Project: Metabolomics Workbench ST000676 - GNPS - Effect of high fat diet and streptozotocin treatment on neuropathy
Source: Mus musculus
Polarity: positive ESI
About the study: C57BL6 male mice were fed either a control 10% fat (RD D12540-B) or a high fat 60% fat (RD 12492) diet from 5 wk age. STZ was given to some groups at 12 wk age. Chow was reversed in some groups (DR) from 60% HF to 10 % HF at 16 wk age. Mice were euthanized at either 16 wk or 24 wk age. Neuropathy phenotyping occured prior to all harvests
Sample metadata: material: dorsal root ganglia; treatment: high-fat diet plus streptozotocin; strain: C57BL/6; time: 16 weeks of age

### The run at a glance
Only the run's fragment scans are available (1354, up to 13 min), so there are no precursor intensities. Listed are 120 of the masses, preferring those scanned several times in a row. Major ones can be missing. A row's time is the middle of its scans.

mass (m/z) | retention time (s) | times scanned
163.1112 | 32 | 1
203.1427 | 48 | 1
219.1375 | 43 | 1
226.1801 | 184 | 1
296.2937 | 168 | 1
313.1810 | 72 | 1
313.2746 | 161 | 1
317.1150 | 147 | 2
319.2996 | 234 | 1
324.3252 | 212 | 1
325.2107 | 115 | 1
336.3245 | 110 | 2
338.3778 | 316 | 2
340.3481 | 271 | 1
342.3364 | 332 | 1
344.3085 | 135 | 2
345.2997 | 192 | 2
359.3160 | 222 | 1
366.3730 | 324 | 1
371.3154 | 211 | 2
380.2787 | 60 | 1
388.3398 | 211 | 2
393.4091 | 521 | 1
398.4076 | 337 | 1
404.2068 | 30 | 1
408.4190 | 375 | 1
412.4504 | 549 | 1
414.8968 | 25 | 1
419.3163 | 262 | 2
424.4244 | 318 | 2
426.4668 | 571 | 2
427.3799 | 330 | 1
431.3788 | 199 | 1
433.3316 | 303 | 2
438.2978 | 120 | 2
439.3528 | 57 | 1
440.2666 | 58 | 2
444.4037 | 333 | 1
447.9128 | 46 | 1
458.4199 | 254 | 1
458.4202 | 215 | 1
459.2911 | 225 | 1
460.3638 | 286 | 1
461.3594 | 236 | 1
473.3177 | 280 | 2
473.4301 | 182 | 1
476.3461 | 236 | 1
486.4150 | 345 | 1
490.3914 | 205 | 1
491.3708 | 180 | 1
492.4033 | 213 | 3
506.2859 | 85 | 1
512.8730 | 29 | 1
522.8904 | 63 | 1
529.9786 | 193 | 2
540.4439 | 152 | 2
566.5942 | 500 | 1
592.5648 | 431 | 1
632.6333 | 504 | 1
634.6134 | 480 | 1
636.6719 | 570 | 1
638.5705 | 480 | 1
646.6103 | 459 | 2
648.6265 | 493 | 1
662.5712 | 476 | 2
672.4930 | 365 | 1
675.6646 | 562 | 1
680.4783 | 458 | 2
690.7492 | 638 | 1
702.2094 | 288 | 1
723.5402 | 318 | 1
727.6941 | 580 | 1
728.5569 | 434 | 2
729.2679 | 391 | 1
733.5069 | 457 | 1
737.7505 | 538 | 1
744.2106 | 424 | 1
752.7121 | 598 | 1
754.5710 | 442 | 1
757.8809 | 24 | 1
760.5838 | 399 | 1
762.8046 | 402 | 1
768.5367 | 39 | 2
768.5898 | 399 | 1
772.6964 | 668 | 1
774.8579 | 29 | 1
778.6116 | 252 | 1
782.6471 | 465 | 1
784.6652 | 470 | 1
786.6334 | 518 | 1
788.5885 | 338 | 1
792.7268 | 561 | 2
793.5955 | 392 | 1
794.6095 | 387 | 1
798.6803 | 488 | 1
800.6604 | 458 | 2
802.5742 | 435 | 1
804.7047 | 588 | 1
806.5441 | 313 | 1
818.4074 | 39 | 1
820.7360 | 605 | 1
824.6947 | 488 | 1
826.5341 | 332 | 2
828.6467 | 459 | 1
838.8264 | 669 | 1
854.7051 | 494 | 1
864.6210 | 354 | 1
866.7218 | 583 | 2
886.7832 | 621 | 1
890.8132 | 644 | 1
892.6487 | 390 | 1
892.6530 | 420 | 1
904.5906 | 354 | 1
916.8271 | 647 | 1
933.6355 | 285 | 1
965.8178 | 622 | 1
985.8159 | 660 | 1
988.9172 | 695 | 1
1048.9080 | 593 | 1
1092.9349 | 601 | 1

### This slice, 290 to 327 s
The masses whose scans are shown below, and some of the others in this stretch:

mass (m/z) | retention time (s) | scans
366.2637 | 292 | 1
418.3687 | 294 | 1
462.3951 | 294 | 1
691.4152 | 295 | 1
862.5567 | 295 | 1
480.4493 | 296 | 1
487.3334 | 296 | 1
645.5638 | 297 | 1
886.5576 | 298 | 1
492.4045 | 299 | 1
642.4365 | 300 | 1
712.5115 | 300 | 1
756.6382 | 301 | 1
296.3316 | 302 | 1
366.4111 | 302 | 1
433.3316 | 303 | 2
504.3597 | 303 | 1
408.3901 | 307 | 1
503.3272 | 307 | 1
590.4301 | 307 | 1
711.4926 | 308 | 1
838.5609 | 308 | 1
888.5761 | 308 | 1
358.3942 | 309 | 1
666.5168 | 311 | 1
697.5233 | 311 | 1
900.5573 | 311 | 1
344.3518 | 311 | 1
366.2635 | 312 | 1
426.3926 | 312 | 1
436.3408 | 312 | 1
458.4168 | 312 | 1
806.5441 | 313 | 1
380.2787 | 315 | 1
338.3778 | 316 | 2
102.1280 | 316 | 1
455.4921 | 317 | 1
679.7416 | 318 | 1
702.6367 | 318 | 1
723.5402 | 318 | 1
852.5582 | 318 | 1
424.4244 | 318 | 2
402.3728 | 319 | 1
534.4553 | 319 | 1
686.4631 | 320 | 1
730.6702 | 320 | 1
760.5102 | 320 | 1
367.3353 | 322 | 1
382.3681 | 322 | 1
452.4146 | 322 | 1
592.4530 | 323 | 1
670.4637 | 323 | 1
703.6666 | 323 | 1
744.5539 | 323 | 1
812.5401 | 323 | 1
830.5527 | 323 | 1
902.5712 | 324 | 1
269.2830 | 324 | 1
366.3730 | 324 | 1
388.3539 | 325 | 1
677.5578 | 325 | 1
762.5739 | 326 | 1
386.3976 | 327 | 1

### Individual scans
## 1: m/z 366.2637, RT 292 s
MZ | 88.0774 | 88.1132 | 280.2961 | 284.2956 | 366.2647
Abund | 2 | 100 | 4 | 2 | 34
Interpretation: Tentative composition C21H36NO4+. A better scan would help confirm this. (p = 0.82).
Annotated peaks: m/z 366.2647 C21H36NO4+ (precursor); m/z 88.1132 C5H14N+

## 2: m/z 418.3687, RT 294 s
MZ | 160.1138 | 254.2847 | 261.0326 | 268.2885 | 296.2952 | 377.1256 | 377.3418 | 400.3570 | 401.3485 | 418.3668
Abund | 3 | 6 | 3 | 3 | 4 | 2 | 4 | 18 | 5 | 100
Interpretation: Composition C27H48NO2+; not identified further. A better scan would help confirm this. (p = 0.92).
Annotated peaks: m/z 418.3668 C27H48NO2+ (precursor); m/z 400.3570 C27H46NO+; m/z 377.3418 C25H45O2+; m/z 296.2952 C19H38NO+; m/z 254.2847 C17H36N+

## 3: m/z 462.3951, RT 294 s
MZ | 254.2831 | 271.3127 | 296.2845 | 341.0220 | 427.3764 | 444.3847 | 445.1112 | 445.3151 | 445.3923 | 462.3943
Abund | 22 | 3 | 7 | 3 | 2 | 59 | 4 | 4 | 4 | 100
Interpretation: Losses from the precursor: H2O to 444.3847. Ranked ion formulas (unconfirmed): C29H52NO3+ 0.79. Top candidate: [M+H]+ of C29H51NO3. Assuming C29H52NO3+: peaks explained: 444.3847 C29H50NO2+, 254.2831 C17H36N+.

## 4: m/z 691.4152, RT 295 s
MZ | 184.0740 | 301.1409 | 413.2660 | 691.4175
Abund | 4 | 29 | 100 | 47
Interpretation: Tentative composition C40H60NaO8+. A better scan would help confirm this. (p = 0.67).
Annotated peaks: m/z 691.4175 C40H60NaO8+ (precursor); m/z 413.2660 C24H38NaO4+; m/z 301.1409 C16H22NaO4+

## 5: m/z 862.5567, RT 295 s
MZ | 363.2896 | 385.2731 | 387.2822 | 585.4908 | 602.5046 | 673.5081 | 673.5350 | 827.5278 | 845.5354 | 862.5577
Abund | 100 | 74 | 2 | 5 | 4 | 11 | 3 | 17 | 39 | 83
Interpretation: Tentative composition C48H81NO10P+.
Annotated peaks: m/z 862.5577 C48H81NO10P+ (precursor); m/z 845.5354 C48H78O10P+; m/z 827.5278 C48H76O9P+; m/z 585.4908 C38H65O4+; m/z 363.2896 C23H39O3+

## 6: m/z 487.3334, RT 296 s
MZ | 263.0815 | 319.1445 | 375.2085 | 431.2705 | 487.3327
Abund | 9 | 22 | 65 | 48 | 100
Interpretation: Likely formula C30H47O3P ([M+H]+, ion C30H48O3P+). (p = 0.98). Likely class: Benzene and substituted derivatives.
Annotated peaks: m/z 487.3327 C30H48O3P+ (precursor); m/z 431.2705 C26H40O3P+; m/z 375.2085 C22H32O3P+; m/z 319.1445 C18H24O3P+
Structure candidates for C30H47O3P [M+H]+, most likely first: CCP(=O)(Oc1ccc(C(C)(C)C)cc1C(C)(C)C)Oc1ccc(C(C)(C)C)cc1C(C)(C)C (in silico), p=0.08; bis(2,4-ditert-butyl-6-methylphenyl) hydrogen phosphite, Cc1cc(C(C)(C)C)cc(C(C)(C)C)c1OP(O)Oc1c(C)cc(C(C)(C)C)cc1C(C)(C)C, p=0.06; bis(2,4-ditert-butylphenyl) ethyl phosphite, CCOP(Oc1ccc(C(C)(C)C)cc1C(C)(C)C)Oc1ccc(C(C)(C)C)cc1C(C)(C)C, p=0.04; bis(2,6-ditert-butyl-4-methylphenyl) hydrogen phosphite, Cc1cc(C(C)(C)C)c(OP(O)Oc2c(C(C)(C)C)cc(C)cc2C(C)(C)C)c(C(C)(C)C)c1, p=0.04; not listed, p=0.78

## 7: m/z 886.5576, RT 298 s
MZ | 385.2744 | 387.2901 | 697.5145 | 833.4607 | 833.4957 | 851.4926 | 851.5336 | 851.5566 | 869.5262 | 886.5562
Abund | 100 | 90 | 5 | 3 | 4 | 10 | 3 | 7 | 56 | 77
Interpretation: Composition C50H81NO10P+; not identified further. (p = 0.99). Likely class: Glycerophospholipids.
Annotated peaks: m/z 886.5562 C50H81NO10P+ (precursor); m/z 387.2901 C25H39O3+

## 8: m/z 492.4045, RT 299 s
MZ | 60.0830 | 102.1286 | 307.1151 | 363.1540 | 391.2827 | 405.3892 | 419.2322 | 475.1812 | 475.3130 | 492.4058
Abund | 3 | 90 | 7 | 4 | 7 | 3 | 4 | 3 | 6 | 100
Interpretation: Tentative composition C30H54NO4+. A better scan would help confirm this. (p = 0.80).
Annotated peaks: m/z 492.4058 C30H54NO4+ (precursor); m/z 391.2827 C24H39O4+

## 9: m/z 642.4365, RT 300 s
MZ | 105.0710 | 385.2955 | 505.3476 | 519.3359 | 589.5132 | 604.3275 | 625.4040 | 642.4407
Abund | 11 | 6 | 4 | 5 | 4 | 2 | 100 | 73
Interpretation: Tentative composition C37H61N3O4P+. A better scan would help confirm this.

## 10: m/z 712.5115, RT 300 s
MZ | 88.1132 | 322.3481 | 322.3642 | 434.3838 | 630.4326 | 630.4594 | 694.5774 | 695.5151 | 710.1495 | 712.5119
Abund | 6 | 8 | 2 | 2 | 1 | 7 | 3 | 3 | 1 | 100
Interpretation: Low-mass fragments fit 88.1132 C5H14N+. Ranked ion formulas (unconfirmed): C36H75NO10P+ 0.17.

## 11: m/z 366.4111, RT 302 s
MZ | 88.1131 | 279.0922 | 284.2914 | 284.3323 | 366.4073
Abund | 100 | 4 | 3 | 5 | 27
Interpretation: Tentative composition C25H52N+. (p = 0.59).
Annotated peaks: m/z 366.4073 C25H52N+ (precursor); m/z 284.3323 C19H42N+; m/z 88.1131 C5H14N+

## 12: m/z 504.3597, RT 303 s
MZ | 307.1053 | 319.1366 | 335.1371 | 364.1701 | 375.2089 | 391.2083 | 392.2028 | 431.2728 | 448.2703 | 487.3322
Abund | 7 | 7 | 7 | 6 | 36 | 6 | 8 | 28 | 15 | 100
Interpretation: Ranked ion formulas (unconfirmed): C32H46N3O2+ 0.25.

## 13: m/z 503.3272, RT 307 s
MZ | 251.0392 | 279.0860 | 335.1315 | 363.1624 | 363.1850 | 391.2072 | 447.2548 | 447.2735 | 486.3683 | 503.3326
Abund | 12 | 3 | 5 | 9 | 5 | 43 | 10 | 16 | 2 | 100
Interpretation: Composition C30H48O4P+; not identified further. A better scan would help confirm this.

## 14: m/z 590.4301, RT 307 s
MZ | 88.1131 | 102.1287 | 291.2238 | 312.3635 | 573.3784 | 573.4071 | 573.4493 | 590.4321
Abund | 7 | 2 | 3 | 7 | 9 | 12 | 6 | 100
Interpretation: Losses from the precursor: NH3 to 573.4071. Low-mass fragments fit 102.1287 C6H16N+, 88.1131 C5H14N+.

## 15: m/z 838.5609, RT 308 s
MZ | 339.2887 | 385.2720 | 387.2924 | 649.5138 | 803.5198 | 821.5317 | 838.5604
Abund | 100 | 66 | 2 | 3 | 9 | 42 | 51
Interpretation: Tentative composition C46H81NO10P+.
Annotated peaks: m/z 838.5604 C46H81NO10P+ (precursor); m/z 821.5317 C46H78O10P+; m/z 803.5198 C46H76O9P+; m/z 339.2887 C21H39O3+

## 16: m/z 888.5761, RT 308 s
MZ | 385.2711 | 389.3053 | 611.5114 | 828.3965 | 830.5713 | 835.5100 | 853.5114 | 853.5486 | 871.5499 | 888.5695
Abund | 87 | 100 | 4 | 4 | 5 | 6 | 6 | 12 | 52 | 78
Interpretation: Tentative composition C50H83NO10P+.
Annotated peaks: m/z 888.5695 C50H83NO10P+ (precursor); m/z 871.5499 C50H80O10P+; m/z 830.5713 C48H81NO8P+; m/z 389.3053 C25H41O3+; m/z 385.2711 C18H42O6P+

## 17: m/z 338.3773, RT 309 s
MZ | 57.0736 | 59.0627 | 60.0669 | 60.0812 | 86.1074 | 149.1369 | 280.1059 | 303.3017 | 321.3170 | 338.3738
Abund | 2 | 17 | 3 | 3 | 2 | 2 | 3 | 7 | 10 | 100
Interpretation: Low-mass fragments fit 60.0812 C3H10N+.

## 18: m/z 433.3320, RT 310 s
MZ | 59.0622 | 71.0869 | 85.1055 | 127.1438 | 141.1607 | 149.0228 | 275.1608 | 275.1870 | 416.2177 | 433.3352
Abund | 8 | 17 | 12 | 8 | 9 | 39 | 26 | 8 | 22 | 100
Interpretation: Composition C27H45O4+; not identified further. A better scan would help confirm this.

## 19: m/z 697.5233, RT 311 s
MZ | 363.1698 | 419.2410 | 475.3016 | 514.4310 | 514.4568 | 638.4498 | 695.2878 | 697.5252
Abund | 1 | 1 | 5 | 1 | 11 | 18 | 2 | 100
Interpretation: Likely formula C37H75N2O6P ([M+Na]+, ion C37H75N2NaO6P+). (p = 0.84).
Annotated peaks: m/z 697.5252 C37H75N2NaO6P+ (precursor); m/z 638.4498 C34H66NNaO6P+

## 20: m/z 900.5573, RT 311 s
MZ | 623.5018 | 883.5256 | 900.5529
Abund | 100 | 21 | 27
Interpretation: Likely formula C47H79O13P ([M+NH4]+, ion C47H83NO13P+). (p = 1.00) Likely class: Glycerophospholipids.

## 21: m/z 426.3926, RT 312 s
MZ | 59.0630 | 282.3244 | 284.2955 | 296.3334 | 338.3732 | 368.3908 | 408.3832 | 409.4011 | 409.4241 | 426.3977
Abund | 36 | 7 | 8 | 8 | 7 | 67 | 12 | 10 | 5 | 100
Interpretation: Composition C26H52NO3+; not identified further. A better scan would help confirm this. (p = 0.96).
Annotated peaks: m/z 426.3977 C26H52NO3+ (precursor); m/z 408.3832 C26H50NO2+; m/z 368.3908 C24H50NO+; m/z 296.3334 C20H42N+; m/z 284.2955 C18H38NO+

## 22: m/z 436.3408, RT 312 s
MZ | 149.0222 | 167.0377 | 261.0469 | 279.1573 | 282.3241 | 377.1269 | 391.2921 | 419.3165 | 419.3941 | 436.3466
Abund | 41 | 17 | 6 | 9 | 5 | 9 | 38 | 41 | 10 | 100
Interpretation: Losses from the precursor: NH3 to 419.3165.

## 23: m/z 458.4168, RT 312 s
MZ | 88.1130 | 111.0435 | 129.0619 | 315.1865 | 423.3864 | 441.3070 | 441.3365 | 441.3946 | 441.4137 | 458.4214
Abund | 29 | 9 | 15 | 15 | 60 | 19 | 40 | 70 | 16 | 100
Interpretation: Tentative composition C27H56NO4+. A better scan would help confirm this. (p = 0.74).
Annotated peaks: m/z 458.4214 C27H56NO4+ (precursor); m/z 441.3946 C27H53O4+; m/z 423.3864 C27H51O3+; m/z 111.0435 C6H7O2+; m/z 88.1130 C5H14N+

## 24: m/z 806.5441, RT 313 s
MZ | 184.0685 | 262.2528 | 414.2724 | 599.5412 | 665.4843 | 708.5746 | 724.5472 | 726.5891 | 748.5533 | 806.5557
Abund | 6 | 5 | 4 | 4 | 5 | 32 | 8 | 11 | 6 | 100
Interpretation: Composition C42H80NO11S+; not identified further. A better scan would help confirm this. (p = 0.93).
Annotated peaks: m/z 726.5891 C42H80NO8+; m/z 724.5472 C42H76O9+•; m/z 414.2724 C18H40NO9+; m/z 262.2528 C18H32N+

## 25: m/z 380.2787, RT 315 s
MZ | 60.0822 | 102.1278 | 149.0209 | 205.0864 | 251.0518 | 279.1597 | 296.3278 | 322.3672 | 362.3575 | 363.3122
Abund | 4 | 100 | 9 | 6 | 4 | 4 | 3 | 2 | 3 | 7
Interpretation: Low-mass fragments fit 102.1278 C6H16N+. Ranked ion formulas (unconfirmed): C22H38NO4+ 0.32.

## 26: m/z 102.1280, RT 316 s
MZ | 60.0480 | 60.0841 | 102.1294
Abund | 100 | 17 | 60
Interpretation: Tentative composition C6H16N+.

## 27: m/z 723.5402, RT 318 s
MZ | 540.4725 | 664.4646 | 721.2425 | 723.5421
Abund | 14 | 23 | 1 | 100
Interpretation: Likely formula C39H77N2O6P ([M+Na]+, ion C39H77N2NaO6P+). (p = 0.97). Likely class: Sphingolipids.
Annotated peaks: m/z 723.5421 C39H77N2NaO6P+ (precursor); m/z 664.4646 C36H68NNaO6P+

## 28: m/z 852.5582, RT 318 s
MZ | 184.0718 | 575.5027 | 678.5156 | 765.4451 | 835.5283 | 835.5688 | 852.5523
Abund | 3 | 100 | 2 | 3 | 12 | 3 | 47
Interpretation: [M+NH4]+ of PI 34:2, C43H79O13P (rule-based lipid annotation).
Annotated peaks: m/z 852.5523 C43H83NO13P+ (precursor); m/z 835.5283 C43H80O13P+; m/z 575.5027 C37H67O4+

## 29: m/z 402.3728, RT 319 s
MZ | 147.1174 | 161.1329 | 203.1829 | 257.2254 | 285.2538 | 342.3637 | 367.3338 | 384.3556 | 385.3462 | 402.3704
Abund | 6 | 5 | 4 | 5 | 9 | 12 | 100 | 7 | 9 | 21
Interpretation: Composition C27H48NO+; not identified further. (p = 1.00). Likely class: Steroids and steroid derivatives.
Annotated peaks: m/z 402.3704 C27H48NO+ (precursor); m/z 385.3462 C27H45O+; m/z 367.3338 C27H43+; m/z 257.2254 C19H29+; m/z 161.1329 C12H17+; m/z 147.1174 C11H15+

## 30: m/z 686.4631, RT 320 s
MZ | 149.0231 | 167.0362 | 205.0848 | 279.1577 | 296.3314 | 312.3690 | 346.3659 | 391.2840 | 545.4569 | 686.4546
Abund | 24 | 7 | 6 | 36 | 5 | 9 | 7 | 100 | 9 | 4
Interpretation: Tentative composition C40H64NO8+. Another ion of the same compound would help confirm this. (p = 0.67).
Annotated peaks: m/z 545.4569 C35H61O4+; m/z 391.2840 C24H39O4+; m/z 296.3314 C20H42N+; m/z 279.1577 C16H23O4+; m/z 205.0848 C12H13O3+; m/z 149.0231 C8H5O3+

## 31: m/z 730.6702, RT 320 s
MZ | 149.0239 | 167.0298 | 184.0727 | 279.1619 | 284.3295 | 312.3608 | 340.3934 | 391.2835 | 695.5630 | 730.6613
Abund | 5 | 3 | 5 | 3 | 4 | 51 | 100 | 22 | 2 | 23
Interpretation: Ranked ion formulas (unconfirmed): C47H88NO4+ 0.74. Assuming C47H88NO4+: peaks explained: 391.2835 C24H39O4+, 340.3934 C23H50N+, 312.3608 C21H46N+, 149.0239 C8H5O3+.

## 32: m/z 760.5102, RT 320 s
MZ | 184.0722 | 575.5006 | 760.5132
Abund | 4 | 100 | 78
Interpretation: Composition C40H75NO10P+; not identified further. (p = 1.00). Likely class: Glycerophospholipids.
Annotated peaks: m/z 760.5132 C40H75NO10P+ (precursor); m/z 575.5006 C37H67O4+; m/z 184.0722 C5H15NO4P+

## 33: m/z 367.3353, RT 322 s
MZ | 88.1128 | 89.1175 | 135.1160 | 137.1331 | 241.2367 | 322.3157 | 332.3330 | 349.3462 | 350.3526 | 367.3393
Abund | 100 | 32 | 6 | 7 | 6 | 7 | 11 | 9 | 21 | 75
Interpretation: Tentative composition C27H43+. Another ion of the same compound would help confirm this.

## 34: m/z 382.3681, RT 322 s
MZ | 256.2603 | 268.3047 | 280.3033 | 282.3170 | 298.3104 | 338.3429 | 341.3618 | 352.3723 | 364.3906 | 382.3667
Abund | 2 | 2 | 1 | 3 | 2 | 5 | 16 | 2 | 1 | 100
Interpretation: Tentative composition C24H48NO2+. A better scan would help confirm this.

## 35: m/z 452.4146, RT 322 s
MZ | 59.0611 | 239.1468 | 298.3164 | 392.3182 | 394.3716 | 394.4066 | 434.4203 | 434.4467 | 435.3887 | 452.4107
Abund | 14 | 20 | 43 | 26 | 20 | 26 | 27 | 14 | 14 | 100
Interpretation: Losses from the precursor: NH3 to 435.3887. Low-mass fragments fit 59.0611 C2H7N2+.

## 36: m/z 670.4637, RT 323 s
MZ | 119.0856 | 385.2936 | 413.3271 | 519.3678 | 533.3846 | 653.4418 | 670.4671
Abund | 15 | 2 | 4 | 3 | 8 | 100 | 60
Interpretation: Likely formula C40H60O7 ([M+NH4]+, ion C40H64NO7+). (p = 0.79).
Annotated peaks: m/z 670.4671 C40H64NO7+ (precursor); m/z 653.4418 C40H61O7+; m/z 533.3846 C32H53O6+; m/z 119.0856 C9H11+

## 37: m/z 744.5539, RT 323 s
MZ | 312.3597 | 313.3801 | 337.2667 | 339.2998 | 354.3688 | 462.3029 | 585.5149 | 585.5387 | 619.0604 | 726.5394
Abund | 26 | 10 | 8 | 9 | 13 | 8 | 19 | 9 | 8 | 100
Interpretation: Tentative composition C41H79NO8P+. A better scan would help confirm this. (p = 0.72).
Annotated peaks: m/z 726.5394 C41H77NO7P+; m/z 585.5387 C36H74O3P+

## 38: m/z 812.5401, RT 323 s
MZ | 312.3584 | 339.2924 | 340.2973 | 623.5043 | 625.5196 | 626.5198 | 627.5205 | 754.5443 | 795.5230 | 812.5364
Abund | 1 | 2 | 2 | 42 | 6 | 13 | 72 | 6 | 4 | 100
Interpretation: PG 38:6, C44H75O10P, [M+NH4]+; phosphatidylglycerol (or its isomer BMP) by its class-specific fragments. Only the total of carbons and double bonds is known.
Annotated peaks: m/z 812.5364 C44H79NO10P+ (precursor); m/z 795.5230 C44H76O10P+; m/z 627.5205 C37H71O7+

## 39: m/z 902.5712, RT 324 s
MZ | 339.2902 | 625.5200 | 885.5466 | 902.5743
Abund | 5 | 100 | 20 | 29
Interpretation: Likely formula C47H81O13P ([M+NH4]+, ion C47H85NO13P+). (p = 1.00). Likely class: Glycerophospholipids.
Annotated peaks: m/z 902.5743 C47H85NO13P+ (precursor); m/z 885.5466 C47H82O13P+; m/z 339.2902 C21H39O3+

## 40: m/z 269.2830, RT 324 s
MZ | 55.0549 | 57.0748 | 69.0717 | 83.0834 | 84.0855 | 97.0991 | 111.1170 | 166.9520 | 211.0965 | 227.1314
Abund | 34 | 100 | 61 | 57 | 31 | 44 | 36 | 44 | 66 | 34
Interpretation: Tentative composition C18H37O+.

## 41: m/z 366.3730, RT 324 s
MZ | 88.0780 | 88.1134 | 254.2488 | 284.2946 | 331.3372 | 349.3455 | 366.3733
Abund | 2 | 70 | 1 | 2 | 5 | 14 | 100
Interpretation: Composition C24H48NO+; not identified further. A better scan would help confirm this.

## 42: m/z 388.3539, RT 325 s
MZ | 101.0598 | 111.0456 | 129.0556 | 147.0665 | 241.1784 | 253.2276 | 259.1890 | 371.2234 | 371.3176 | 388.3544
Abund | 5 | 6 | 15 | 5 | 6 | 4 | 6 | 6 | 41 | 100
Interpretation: Tentative composition C24H47NNaO+. Another ion of the same compound would help confirm this.

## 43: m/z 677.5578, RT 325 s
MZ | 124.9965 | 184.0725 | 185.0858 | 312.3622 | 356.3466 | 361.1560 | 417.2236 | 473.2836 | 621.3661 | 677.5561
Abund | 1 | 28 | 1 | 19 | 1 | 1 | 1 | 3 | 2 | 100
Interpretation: [M+H]+ of SM 32:0;O2, C37H77N2O6P (rule-based lipid annotation). Sum composition; the individual chains are not resolved.
Annotated peaks: m/z 677.5561 C37H78N2O6P+ (precursor); m/z 312.3622 C21H46N+; m/z 184.0725 C5H15NO4P+

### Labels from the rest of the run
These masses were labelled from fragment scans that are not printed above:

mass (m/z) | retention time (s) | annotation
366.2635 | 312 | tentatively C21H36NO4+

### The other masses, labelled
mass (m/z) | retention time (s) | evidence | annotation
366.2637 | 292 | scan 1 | tentatively C21H36NO4+
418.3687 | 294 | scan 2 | probably C27H48NO2+
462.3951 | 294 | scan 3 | not assigned
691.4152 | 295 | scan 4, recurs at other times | tentatively C40H60NaO8+ (perhaps background, or a peak's tail)
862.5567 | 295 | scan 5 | tentatively C48H81NO10P+
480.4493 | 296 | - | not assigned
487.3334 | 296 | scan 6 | probably C30H47O3P [M+H]+
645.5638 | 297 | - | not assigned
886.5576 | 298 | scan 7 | C50H81NO10P+
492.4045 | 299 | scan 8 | tentatively C30H54NO4+
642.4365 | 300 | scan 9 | tentatively C37H61N3O4P+
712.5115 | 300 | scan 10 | not assigned
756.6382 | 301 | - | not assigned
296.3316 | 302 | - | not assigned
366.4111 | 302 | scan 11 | tentatively C25H52N+
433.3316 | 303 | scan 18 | probably C27H45O4+
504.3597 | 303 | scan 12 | not assigned
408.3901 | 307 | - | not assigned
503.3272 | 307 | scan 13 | probably C30H48O4P+
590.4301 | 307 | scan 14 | not assigned
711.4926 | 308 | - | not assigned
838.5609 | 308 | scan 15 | tentatively C46H81NO10P+
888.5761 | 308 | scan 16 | tentatively C50H83NO10P+
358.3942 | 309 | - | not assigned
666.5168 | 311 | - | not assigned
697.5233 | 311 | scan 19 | probably C37H75N2O6P [M+Na]+
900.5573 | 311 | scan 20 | probably C47H79O13P [M+NH4]+
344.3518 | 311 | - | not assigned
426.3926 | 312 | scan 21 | probably C26H52NO3+
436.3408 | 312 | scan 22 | not assigned
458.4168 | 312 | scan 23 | tentatively C27H56NO4+
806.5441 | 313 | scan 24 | probably C42H80NO11S+
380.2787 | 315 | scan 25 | not assigned
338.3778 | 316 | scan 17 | not assigned
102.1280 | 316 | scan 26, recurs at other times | tentatively C6H16N+ (perhaps background, or a peak's tail)
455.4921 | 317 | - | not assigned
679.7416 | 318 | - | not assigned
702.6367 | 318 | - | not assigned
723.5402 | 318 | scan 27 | probably C39H77N2O6P [M+Na]+
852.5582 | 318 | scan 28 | PI 34:2, C43H79O13P [M+NH4]+
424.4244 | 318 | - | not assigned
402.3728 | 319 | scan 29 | C27H48NO+
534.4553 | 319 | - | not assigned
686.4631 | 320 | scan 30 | tentatively C40H64NO8+
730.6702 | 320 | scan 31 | not assigned
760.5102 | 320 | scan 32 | C40H75NO10P+
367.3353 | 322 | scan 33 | tentatively C27H43+
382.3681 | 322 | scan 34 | tentatively C24H48NO2+
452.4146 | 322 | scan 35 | not assigned
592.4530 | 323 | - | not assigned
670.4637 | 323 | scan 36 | probably C40H60O7 [M+NH4]+
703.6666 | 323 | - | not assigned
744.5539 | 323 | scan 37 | tentatively C41H79NO8P+
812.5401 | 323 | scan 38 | PG 38:6 or its isomer BMP, C44H75O10P [M+NH4]+
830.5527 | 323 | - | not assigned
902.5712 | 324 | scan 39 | probably C47H81O13P [M+NH4]+
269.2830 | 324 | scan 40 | tentatively C18H37O+
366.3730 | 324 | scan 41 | probably C24H48NO+
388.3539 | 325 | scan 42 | tentatively C24H47NNaO+
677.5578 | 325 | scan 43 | SM 32:0;O2, C37H77N2O6P [M+H]+
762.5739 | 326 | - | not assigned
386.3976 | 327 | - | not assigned